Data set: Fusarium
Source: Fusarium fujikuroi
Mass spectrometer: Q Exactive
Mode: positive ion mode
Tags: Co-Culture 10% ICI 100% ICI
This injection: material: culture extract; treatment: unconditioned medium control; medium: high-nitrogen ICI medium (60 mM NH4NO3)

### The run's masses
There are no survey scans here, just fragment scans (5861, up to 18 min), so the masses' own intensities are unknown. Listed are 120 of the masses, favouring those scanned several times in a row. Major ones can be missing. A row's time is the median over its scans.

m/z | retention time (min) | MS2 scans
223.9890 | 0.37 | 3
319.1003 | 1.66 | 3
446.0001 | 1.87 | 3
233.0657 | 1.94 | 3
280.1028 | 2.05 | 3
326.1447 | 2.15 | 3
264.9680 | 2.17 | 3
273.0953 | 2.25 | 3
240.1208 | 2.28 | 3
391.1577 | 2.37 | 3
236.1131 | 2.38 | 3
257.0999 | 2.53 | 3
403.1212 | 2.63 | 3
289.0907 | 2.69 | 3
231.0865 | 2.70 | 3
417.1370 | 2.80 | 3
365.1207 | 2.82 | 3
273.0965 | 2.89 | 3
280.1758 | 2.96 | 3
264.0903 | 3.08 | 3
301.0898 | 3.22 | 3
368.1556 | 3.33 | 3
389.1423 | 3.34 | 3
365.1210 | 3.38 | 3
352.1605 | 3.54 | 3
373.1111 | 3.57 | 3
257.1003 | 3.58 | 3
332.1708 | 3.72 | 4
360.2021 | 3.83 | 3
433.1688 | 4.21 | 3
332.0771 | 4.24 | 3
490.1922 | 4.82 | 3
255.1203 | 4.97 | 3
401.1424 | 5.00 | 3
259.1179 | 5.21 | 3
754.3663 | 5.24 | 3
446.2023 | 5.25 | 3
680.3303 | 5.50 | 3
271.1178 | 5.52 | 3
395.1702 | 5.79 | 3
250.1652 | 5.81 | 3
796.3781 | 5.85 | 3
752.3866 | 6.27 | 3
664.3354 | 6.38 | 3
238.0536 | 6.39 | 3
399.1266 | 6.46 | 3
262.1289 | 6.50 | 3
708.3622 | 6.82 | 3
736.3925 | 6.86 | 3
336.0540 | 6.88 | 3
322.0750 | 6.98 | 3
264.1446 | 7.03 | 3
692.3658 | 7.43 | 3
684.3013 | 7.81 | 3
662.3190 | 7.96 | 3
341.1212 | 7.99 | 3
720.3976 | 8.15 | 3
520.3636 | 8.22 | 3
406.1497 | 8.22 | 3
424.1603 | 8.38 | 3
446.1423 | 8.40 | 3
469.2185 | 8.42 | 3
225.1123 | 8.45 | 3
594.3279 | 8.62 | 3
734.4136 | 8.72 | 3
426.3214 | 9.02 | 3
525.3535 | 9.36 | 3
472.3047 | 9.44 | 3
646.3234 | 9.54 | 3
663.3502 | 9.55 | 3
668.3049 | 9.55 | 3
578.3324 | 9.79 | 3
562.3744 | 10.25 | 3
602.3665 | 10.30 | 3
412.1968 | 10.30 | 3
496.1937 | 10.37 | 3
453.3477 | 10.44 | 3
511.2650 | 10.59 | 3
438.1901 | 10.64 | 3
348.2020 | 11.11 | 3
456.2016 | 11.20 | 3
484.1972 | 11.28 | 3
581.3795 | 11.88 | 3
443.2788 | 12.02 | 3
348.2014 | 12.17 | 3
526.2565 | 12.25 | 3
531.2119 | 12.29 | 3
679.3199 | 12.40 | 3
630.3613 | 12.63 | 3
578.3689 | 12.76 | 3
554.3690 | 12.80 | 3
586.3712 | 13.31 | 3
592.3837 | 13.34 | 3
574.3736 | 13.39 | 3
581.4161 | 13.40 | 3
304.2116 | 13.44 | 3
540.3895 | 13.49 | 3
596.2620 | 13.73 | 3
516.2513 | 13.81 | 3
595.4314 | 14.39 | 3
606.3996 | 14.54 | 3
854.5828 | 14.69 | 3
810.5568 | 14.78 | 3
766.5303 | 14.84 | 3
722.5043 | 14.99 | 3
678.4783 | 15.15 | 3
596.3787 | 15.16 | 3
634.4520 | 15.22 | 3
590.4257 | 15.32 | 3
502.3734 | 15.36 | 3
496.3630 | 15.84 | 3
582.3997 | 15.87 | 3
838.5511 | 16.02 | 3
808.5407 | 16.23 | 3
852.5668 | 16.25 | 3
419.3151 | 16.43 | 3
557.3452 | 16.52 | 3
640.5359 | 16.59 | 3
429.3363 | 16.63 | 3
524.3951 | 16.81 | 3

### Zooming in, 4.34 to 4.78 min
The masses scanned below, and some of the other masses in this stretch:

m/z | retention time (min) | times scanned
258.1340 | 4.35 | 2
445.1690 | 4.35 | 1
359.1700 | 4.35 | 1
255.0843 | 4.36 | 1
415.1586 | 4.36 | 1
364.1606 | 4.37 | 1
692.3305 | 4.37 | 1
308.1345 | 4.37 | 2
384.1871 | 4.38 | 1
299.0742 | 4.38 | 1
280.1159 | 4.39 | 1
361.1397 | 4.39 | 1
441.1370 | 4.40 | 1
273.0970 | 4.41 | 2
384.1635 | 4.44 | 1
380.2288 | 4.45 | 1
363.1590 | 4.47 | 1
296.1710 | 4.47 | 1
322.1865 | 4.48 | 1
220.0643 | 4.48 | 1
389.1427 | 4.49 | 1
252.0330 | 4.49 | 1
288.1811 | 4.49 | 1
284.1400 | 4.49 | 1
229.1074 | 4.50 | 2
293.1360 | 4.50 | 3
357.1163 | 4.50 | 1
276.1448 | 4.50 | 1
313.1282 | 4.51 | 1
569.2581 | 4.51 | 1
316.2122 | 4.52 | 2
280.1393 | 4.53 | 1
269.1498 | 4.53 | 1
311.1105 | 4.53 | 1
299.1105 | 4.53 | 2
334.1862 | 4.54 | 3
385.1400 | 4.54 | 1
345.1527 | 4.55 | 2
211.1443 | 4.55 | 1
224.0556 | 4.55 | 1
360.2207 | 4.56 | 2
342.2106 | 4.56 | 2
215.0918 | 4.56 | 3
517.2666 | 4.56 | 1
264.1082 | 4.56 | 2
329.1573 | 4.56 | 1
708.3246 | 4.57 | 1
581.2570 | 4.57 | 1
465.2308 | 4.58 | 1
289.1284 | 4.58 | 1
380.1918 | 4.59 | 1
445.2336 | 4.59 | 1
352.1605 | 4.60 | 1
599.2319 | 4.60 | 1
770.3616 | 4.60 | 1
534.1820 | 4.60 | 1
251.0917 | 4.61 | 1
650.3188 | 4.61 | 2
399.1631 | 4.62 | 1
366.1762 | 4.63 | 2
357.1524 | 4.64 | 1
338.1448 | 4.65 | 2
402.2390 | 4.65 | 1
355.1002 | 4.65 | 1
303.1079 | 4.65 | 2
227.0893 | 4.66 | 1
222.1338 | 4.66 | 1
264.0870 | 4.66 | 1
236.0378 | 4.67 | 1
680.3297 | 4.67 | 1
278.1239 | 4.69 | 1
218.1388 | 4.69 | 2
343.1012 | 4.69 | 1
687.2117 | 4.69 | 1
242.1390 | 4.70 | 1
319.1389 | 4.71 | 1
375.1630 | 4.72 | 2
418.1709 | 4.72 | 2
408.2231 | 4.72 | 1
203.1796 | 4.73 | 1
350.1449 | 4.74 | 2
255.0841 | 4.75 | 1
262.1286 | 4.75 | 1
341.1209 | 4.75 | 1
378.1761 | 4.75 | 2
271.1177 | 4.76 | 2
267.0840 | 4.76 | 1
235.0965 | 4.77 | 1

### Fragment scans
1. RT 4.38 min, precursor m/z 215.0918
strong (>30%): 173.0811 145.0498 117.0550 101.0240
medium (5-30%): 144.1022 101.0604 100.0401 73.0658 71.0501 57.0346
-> Losses from the precursor: C2H2O to 173.0811. By mass alone: 117.0550 C5H9O3+, 101.0604 C5H9O2+, 101.0240 C4H5O3+, 73.0658 C4H9O+.

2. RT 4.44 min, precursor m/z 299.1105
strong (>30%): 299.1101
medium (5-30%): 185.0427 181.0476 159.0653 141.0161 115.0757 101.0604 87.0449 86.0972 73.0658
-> By mass alone: 115.0757 C6H11O2+, 101.0604 C5H9O2+, 87.0449 C4H7O2+, 86.0972 C5H12N+, 73.0658 C4H9O+.

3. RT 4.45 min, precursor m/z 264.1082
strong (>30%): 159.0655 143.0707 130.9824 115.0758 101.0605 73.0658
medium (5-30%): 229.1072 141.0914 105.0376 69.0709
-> Ranked ion formulas (unconfirmed): C10H18NO7+ 0.67. If right, neutral C10H17NO7, [M+H]+. If C10H18NO7+: assigned product ions: 159.0655 C7H11O4+, 141.0914 C8H13O2+, 115.0758 C6H11O2+, 101.0605 C5H9O2+, 73.0658 C4H9O+, 69.0709 C5H9+.

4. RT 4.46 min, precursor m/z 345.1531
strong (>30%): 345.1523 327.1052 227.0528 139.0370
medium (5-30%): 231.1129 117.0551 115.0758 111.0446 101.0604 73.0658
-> By mass alone: 117.0551 C5H9O3+, 115.0758 C6H11O2+, 111.0446 C6H7O2+, 101.0604 C5H9O2+.

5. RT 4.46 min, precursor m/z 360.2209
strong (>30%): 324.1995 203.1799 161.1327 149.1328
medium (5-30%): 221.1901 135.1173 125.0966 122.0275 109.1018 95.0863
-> Ion C18H34NO4S+, likely [M+H]+ of C18H33NO4S; structure open. Estimated probability 0.82.
Fragment ions: 95.0863: C7H11+; 109.1018: C8H13+; 122.0275: C3H8NO2S+; 125.0966: C8H13O+; 135.1173: C10H15+; 149.1328: C11H17+; 161.1327: C12H17+; 203.1799: C15H23+; 221.1901: C15H25O+ (loss of C3H9NO3S); 324.1995: C18H30NO2S+ (loss of 2 H2O)

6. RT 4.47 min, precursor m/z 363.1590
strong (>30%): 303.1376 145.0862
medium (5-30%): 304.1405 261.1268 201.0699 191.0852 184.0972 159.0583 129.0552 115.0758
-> By mass alone: 145.0862 C7H13O3+, 129.0552 C6H9O3+, 115.0758 C6H11O2+. Ranked ion formulas (unconfirmed): C15H27N2O6S+ 0.24.

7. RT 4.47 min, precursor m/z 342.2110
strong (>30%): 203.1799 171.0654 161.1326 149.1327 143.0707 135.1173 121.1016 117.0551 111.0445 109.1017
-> Appears at about the same time as scan 5, and together they fit one molecule, C18H33NO4S, as [M+H]+ there and [M+H-H2O]+ here. The ion is then C18H32NO3S+.
Fragment ions: 109.1017: C8H13+; 111.0445: C6H7O2+; 117.0551: C5H9O3+; 121.1016: C9H13+; 135.1173: C10H15+; 149.1327: C11H17+ (loss of C7H15NO3S); 161.1326: C12H17+ (loss of C6H15NO3S); 203.1799: C15H23+ (loss of C3H9NO3S)

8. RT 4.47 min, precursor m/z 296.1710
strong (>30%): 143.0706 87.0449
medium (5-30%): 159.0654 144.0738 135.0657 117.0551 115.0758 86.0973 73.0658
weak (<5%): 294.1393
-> By mass alone: 117.0551 C5H9O3+, 115.0758 C6H11O2+, 87.0449 C4H7O2+, 86.0973 C5H12N+. Ranked ion formulas (unconfirmed): C12H26NO7+ 0.41.

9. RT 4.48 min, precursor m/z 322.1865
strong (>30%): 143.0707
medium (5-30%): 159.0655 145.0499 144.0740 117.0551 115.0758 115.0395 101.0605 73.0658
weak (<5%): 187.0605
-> Ion C14H28NO7+, likely [M+NH4]+ of C14H24O7; structure open. Estimated probability 0.91.
Fragment ions: 73.0658: C4H9O+; 101.0605: C5H9O2+; 115.0395: C5H7O3+; 115.0758: C6H11O2+; 117.0551: C5H9O3+; 145.0499: C6H9O4+ (loss of C8H19NO3); 159.0655: C7H11O4+ (loss of C7H17NO3)

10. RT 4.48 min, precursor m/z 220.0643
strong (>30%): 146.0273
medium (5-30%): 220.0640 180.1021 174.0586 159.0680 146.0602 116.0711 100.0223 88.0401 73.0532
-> [M+H]+ of C8H13NO4S; best candidate, uncertain: CCOC(=O)C1(C)NC(C(=O)O)CS1. Estimated probability 0.54. Likely class: Carboxylic acids and derivatives.
Candidates for C8H13NO4S [M+H]+, with the chance of each: CCOC(=O)C1(C)NC(C(=O)O)CS1 54%; not listed 46%
Fragment ions: 88.0401: C3H6NO2+ (loss of C5H8O2S); 100.0223: C4H6NS+ (loss of C4H8O4); 116.0711: C5H10NO2+ (loss of C3H4O2S); 146.0273: C5H8NO2S+ (loss of C3H6O2); 174.0586: C7H12NO2S+ (loss of CH2O2); 220.0640: precursor

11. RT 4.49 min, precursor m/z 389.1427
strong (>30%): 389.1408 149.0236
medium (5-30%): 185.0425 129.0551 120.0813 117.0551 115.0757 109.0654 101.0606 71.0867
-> By mass alone: 129.0551 C6H9O3+, 120.0813 C8H10N+, 117.0551 C5H9O3+, 115.0757 C6H11O2+, 109.0654 C7H9O+, 101.0606 C5H9O2+. Ranked ion formulas (unconfirmed): C16H22N4NaO6+ 0.10.

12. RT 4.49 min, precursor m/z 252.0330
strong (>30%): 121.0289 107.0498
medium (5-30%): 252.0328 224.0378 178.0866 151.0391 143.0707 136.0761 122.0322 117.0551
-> Losses from the precursor: CO to 224.0378. Ranked ion formulas (unconfirmed): C8H11FNO5S+ 0.75; C11H10NO4S+ 0.25. If right, neutral C8H10FNO5S, [M+H]+. If C8H11FNO5S+: assigned ions: 151.0391 C8H7O3+, 136.0761 C8H10NO+, 117.0551 C5H9O3+.

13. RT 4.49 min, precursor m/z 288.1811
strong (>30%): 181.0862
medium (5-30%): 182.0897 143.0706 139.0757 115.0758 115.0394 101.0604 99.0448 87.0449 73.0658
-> By mass alone: 115.0758 C6H11O2+, 115.0394 C5H7O3+, 101.0604 C5H9O2+, 99.0448 C5H7O2+, 87.0449 C4H7O2+, 73.0658 C4H9O+. Ranked ion formulas (unconfirmed): C14H26NO5+ 0.20.

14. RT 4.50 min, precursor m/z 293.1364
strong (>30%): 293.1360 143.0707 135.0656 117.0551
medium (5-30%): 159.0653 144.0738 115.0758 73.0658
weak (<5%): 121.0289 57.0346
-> By mass alone: 117.0551 C5H9O3+, 115.0758 C6H11O2+, 73.0658 C4H9O+.

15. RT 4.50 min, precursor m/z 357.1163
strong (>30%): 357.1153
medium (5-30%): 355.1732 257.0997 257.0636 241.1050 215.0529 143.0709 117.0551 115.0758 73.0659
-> By mass alone: 117.0551 C5H9O3+, 115.0758 C6H11O2+.

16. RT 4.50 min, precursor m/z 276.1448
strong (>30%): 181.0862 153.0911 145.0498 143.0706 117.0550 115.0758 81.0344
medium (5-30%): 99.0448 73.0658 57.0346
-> Losses from the precursor: C8H13NO5 to 73.0658. By mass alone: 117.0550 C5H9O3+, 115.0758 C6H11O2+, 99.0448 C5H7O2+, 81.0344 C5H5O+. Ranked ion formulas (unconfirmed): C12H22NO6+ 0.39.

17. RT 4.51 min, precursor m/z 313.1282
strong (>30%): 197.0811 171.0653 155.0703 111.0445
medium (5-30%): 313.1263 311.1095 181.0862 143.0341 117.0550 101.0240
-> Best ion formula, uncertain: C15H21O7+. Estimated probability 0.56.
Fragment ions: 101.0240: C4H5O3+; 111.0445: C6H7O2+; 117.0550: C5H9O3+ (loss of C10H12O4); 143.0341: C6H7O4+ (loss of C9H14O3); 155.0703: C8H11O3+ (loss of C7H10O4); 171.0653: C8H11O4+ (loss of C7H10O3); 181.0862: C10H13O3+ (loss of C5H8O4); 197.0811: C10H13O4+ (loss of C5H8O3); 313.1263: precursor

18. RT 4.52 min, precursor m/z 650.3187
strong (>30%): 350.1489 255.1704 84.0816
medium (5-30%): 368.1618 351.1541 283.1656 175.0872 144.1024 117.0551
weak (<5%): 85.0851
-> By mass alone: 144.1024 C7H14NO2+, 117.0551 C5H9O3+, 84.0816 C5H10N+.

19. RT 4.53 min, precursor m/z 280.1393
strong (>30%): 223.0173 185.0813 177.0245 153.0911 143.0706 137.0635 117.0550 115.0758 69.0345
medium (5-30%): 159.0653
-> By mass alone: 117.0550 C5H9O3+, 115.0758 C6H11O2+. Ranked ion formulas (unconfirmed): C11H22NO7+ 0.20.

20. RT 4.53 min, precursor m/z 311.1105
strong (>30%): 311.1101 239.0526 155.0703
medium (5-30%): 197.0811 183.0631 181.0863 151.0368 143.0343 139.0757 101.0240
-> By mass alone: 101.0240 C4H5O3+.

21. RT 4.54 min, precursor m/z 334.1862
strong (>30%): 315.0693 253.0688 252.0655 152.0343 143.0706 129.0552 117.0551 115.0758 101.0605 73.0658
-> By mass alone: 129.0552 C6H9O3+, 117.0551 C5H9O3+, 115.0758 C6H11O2+, 101.0605 C5H9O2+, 73.0658 C4H9O+.

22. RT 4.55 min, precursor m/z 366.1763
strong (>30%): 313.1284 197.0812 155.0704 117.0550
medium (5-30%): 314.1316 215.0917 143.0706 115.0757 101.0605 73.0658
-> Ranked ion formulas (unconfirmed): C15H28NO9+ 0.62; C16H32NO4S2+ 0.10. If right, neutral C15H24O9, [M+NH4]+. If C15H28NO9+: assigned ions: 313.1284 C15H21O7+, 215.0917 C10H15O5+, 197.0812 C10H13O4+, 155.0704 C8H11O3+, 117.0550 C5H9O3+, 115.0757 C6H11O2+, 101.0605 C5H9O2+, 73.0658 C4H9O+.

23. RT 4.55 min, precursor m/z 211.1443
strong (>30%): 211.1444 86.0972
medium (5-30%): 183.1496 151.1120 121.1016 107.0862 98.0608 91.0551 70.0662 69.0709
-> Ion C11H19N2O2+, likely [M+H]+ of C11H18N2O2; structure open. Estimated probability 1.00. Likely class: Carboxylic acids and derivatives.
Candidates for C11H18N2O2 [M+H]+, with the chance of each: Cyclo(proline-leucine), CC(C)CC1NC(=O)C2CCCN2C1=O 45%; not listed 55%
Fragment ions: 69.0709: C5H9+ (loss of C6H10N2O2); 70.0662: C4H8N+ (loss of C7H11NO2); 86.0972: C5H12N+ (loss of C6H7NO2); 91.0551: C7H7+ (loss of C4H12N2O2); 98.0608: C5H8NO+ (loss of C6H11NO); 107.0862: C8H11+ (loss of C3H8N2O2); 121.1016: C9H13+ (loss of C2H6N2O2); 151.1120: C10H15O+ (loss of CH4N2O); 183.1496: C10H19N2O+ (loss of CO); 211.1444: precursor

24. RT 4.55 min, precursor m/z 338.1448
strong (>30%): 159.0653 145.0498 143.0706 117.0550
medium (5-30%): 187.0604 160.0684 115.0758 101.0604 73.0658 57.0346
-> Ranked ion formulas (unconfirmed): C13H24NO9+ 0.70. If C13H24NO9+: fragments: 187.0604 C8H11O5+, 159.0653 C7H11O4+, 145.0498 C6H9O4+, 117.0550 C5H9O3+, 115.0758 C6H11O2+, 101.0604 C5H9O2+, 73.0658 C4H9O+, 57.0346 C3H5O+.

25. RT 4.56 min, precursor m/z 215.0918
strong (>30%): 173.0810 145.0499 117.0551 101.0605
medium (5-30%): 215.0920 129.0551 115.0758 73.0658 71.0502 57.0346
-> Best ion formula, uncertain: C10H15O5+. Estimated probability 0.83.
Fragment ions: 57.0346: C3H5O+ (loss of C7H10O4); 71.0502: C4H7O+ (loss of C6H8O4); 73.0658: C4H9O+ (loss of C6H6O4); 101.0605: C5H9O2+ (loss of C5H6O3); 115.0758: C6H11O2+ (loss of C4H4O3); 117.0551: C5H9O3+ (loss of C5H6O2); 129.0551: C6H9O3+ (loss of C4H6O2); 145.0499: C6H9O4+ (loss of C4H6O); 173.0810: C8H13O4+ (loss of C2H2O); 215.0920: precursor

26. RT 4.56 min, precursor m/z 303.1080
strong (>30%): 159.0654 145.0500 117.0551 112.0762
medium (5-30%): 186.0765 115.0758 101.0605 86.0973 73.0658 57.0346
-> By mass alone: 117.0551 C5H9O3+, 115.0758 C6H11O2+, 112.0762 C6H10NO+, 101.0605 C5H9O2+, 86.0973 C5H12N+, 73.0658 C4H9O+. Ranked ion formulas (unconfirmed): C14H15N4O4+ 0.32.

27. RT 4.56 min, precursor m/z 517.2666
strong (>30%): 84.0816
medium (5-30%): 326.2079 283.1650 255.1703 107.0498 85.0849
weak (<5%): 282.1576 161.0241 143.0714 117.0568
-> By mass alone: 107.0498 C7H7O+, 84.0816 C5H10N+.

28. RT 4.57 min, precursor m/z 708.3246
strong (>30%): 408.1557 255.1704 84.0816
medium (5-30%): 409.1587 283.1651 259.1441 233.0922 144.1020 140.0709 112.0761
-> By mass alone: 140.0709 C7H10NO2+, 112.0761 C6H10NO+, 84.0816 C5H10N+.

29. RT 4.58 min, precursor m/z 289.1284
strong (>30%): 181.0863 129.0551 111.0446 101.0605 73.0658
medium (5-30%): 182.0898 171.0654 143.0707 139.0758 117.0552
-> Ranked ion formulas (unconfirmed): C13H21O7+ 0.89; C14H17N4O3+ 0.10. If right, neutral C13H20O7, [M+H]+. If C13H21O7+: assigned ions: 181.0863 C10H13O3+, 171.0654 C8H11O4+, 139.0758 C8H11O2+, 129.0551 C6H9O3+, 117.0552 C5H9O3+, 111.0446 C6H7O2+, 101.0605 C5H9O2+, 73.0658 C4H9O+.

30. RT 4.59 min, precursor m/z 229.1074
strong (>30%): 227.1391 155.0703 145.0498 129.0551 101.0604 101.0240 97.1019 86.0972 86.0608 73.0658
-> By mass alone: 129.0551 C6H9O3+, 101.0604 C5H9O2+, 101.0240 C4H5O3+, 97.1019 C7H13+, 86.0972 C5H12N+, 86.0608 C4H8NO+, 73.0658 C4H9O+.

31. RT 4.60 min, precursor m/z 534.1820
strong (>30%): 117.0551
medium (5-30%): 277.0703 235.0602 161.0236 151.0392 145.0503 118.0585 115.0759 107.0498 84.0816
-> Ranked ion formulas (unconfirmed): C22H32NO14+ 0.88. If C22H32NO14+: fragments: 277.0703 C14H13O6+, 235.0602 C12H11O5+, 161.0236 C9H5O3+, 151.0392 C8H7O3+, 145.0503 C6H9O4+, 117.0551 C5H9O3+, 115.0759 C6H11O2+, 107.0498 C7H7O+.

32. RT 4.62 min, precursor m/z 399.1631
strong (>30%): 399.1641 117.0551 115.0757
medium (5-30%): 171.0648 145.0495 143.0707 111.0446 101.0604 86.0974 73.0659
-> By mass alone: 117.0551 C5H9O3+, 115.0757 C6H11O2+, 111.0446 C6H7O2+, 101.0604 C5H9O2+, 86.0974 C5H12N+.

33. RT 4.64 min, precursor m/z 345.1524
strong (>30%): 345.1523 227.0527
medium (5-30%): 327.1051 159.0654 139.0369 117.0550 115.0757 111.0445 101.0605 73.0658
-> By mass alone: 117.0550 C5H9O3+, 115.0757 C6H11O2+, 111.0445 C6H7O2+, 101.0605 C5H9O2+.

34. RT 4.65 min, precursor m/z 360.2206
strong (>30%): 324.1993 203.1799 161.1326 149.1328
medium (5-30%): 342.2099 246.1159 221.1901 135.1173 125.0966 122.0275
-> Ion C18H34NO4S+, likely [M+H]+ of C18H33NO4S; structure open. Estimated probability 0.82.
Fragment ions: 122.0275: C3H8NO2S+; 125.0966: C8H13O+; 135.1173: C10H15+; 149.1328: C11H17+; 161.1326: C12H17+; 203.1799: C15H23+; 221.1901: C15H25O+ (loss of C3H9NO3S); 246.1159: C11H20NO3S+ (loss of C7H14O); 324.1993: C18H30NO2S+ (loss of 2 H2O); 342.2099: C18H32NO3S+ (loss of H2O)

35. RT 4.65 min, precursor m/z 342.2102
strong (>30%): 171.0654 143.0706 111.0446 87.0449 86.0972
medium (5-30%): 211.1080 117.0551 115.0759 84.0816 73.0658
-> Comes out with scan 5, and the two masses fit one molecule, C18H33NO4S, as [M+H]+ there and [M+H-H2O]+ here. The ion is then C18H32NO3S+.
Fragment ions: 73.0658: C4H9O+; 84.0816: C5H10N+; 86.0972: C5H12N+; 87.0449: C4H7O2+; 111.0446: C6H7O2+; 115.0759: C6H11O2+; 117.0551: C5H9O3+

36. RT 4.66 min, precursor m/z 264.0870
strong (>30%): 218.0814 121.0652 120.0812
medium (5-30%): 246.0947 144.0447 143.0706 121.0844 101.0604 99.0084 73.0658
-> Ion C13H14NO5+, likely [M+H]+ of C13H13NO5; structure open. Estimated probability 0.97.
Candidates for C13H13NO5 [M+H]+, with the chance of each: O=C(O)C=CC(=O)NC(Cc1ccccc1)C(=O)O 16%; not listed 84%
Fragment ions: 73.0658: C4H9O+ (loss of C9H5NO4); 99.0084: C4H3O3+ (loss of C9H11NO2); 101.0604: C5H9O2+ (loss of C8H5NO3); 120.0812: C8H10N+ (loss of C5H4O5); 121.0652: C8H9O+ (loss of C5H5NO4); 144.0447: C9H6NO+ (loss of C4H8O4); 218.0814: C12H12NO3+ (loss of CH2O2)

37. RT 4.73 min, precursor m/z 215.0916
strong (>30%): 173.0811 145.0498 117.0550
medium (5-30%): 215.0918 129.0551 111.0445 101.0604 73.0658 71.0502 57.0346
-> Best ion formula, uncertain: C10H15O5+. Estimated probability 0.83.
Fragment ions: 57.0346: C3H5O+ (loss of C7H10O4); 71.0502: C4H7O+ (loss of C6H8O4); 73.0658: C4H9O+ (loss of C6H6O4); 101.0604: C5H9O2+ (loss of C5H6O3); 111.0445: C6H7O2+ (loss of C4H8O3); 117.0550: C5H9O3+ (loss of C5H6O2); 129.0551: C6H9O3+ (loss of C4H6O2); 145.0498: C6H9O4+ (loss of C4H6O); 173.0811: C8H13O4+ (loss of C2H2O); 215.0918: precursor

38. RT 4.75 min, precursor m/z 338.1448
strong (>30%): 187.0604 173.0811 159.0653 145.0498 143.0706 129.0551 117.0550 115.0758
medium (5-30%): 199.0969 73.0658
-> Ranked ion formulas (unconfirmed): C13H24NO9+ 0.75. If C13H24NO9+: assigned product ions: 199.0969 C10H15O4+, 187.0604 C8H11O5+, 173.0811 C8H13O4+, 159.0653 C7H11O4+, 145.0498 C6H9O4+, 129.0551 C6H9O3+, 117.0550 C5H9O3+, 115.0758 C6H11O2+, 73.0658 C4H9O+.

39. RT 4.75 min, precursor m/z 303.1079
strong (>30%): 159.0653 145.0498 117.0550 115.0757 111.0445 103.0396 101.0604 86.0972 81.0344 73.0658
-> By mass alone: 117.0550 C5H9O3+, 115.0757 C6H11O2+, 111.0445 C6H7O2+, 103.0396 C4H7O3+, 101.0604 C5H9O2+, 86.0972 C5H12N+, 81.0344 C5H5O+, 73.0658 C4H9O+. Ranked ion formulas (unconfirmed): C14H15N4O4+ 0.08.

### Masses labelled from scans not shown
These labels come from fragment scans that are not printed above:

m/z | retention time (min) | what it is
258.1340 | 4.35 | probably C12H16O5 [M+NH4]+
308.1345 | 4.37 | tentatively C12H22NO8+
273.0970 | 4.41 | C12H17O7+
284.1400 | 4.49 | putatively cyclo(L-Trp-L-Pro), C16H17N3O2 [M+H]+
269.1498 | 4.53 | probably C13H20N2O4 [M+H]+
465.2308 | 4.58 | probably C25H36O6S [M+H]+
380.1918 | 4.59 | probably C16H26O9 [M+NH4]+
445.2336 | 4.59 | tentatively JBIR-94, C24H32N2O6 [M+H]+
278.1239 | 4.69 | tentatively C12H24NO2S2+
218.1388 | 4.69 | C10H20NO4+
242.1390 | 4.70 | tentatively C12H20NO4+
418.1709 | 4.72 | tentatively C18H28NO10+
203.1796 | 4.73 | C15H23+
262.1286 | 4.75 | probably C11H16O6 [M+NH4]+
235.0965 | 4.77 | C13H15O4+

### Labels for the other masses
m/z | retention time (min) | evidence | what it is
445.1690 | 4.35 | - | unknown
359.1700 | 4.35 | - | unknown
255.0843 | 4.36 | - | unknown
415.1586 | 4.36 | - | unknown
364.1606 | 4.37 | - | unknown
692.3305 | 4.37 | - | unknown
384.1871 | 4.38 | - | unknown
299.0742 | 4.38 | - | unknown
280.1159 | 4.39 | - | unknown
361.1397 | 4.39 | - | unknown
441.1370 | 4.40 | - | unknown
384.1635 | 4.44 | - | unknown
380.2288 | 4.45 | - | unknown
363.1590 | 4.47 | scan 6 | unknown
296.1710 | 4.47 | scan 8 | unknown
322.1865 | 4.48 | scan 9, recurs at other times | probably C14H24O7 [M+NH4]+ (perhaps background, or a peak's tail)
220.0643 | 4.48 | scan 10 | tentatively CCOC(=O)C1(C)NC(C(=O)O)CS1, C8H13NO4S [M+H]+
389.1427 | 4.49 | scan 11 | unknown
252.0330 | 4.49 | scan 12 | unknown
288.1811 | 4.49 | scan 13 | unknown
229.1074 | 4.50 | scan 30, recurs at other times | unknown (perhaps background, or a peak's tail)
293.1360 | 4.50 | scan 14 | unknown
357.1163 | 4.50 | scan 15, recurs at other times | unknown (perhaps background, or a peak's tail)
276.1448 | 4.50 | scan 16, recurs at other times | unknown (perhaps background, or a peak's tail)
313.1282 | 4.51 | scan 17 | tentatively C15H21O7+
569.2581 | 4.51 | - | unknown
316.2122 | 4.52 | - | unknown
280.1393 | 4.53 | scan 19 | unknown
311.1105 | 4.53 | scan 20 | unknown
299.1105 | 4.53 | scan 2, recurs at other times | unknown (perhaps background, or a peak's tail)
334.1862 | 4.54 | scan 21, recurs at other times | unknown (perhaps background, or a peak's tail)
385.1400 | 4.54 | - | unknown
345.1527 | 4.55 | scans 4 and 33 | unknown
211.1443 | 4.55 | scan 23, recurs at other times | probably C11H18N2O2 [M+H]+ (perhaps background, or a peak's tail)
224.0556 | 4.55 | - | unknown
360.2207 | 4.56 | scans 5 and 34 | probably C18H33NO4S [M+H]+
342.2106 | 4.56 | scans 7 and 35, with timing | probably [M+H-H2O]+ of the molecule that gives 360.2207 (C18H33NO4S)
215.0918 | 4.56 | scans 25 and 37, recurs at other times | tentatively C10H15O5+ (perhaps background, or a peak's tail)
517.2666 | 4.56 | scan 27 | unknown
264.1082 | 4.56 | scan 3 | unknown
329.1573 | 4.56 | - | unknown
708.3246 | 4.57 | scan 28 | unknown
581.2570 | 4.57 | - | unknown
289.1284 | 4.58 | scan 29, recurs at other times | unknown (perhaps background, or a peak's tail)
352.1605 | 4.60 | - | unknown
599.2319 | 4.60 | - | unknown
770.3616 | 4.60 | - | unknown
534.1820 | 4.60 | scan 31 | unknown
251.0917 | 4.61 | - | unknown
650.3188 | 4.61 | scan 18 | unknown
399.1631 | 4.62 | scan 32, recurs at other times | unknown (perhaps background, or a peak's tail)
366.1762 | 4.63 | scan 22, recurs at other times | unknown (perhaps background, or a peak's tail)
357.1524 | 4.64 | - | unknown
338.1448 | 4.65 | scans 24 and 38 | unknown
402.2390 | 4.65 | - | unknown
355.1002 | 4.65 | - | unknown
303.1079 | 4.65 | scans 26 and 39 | unknown
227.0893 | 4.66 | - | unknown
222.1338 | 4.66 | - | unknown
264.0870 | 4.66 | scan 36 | probably C13H13NO5 [M+H]+
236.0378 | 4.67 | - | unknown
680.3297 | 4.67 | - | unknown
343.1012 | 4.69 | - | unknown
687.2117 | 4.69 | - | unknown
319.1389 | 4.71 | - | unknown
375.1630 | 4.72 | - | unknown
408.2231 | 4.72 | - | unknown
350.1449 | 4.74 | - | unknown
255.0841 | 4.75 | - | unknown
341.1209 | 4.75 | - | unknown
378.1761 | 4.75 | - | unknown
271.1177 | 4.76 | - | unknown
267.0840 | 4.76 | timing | probably [M+Na]+ of the molecule that gives 262.1286 (C11H16O6)

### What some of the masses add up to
- At 4.56 min, 2 masses probably come from one molecule, C18H33NO4S: 360.2207 [M+H]+ and 342.2106 [M+H-H2O]+.
- At 4.75 min, 2 masses probably come from one molecule, C11H16O6: 262.1286 [M+NH4]+ and 267.0840 [M+Na]+.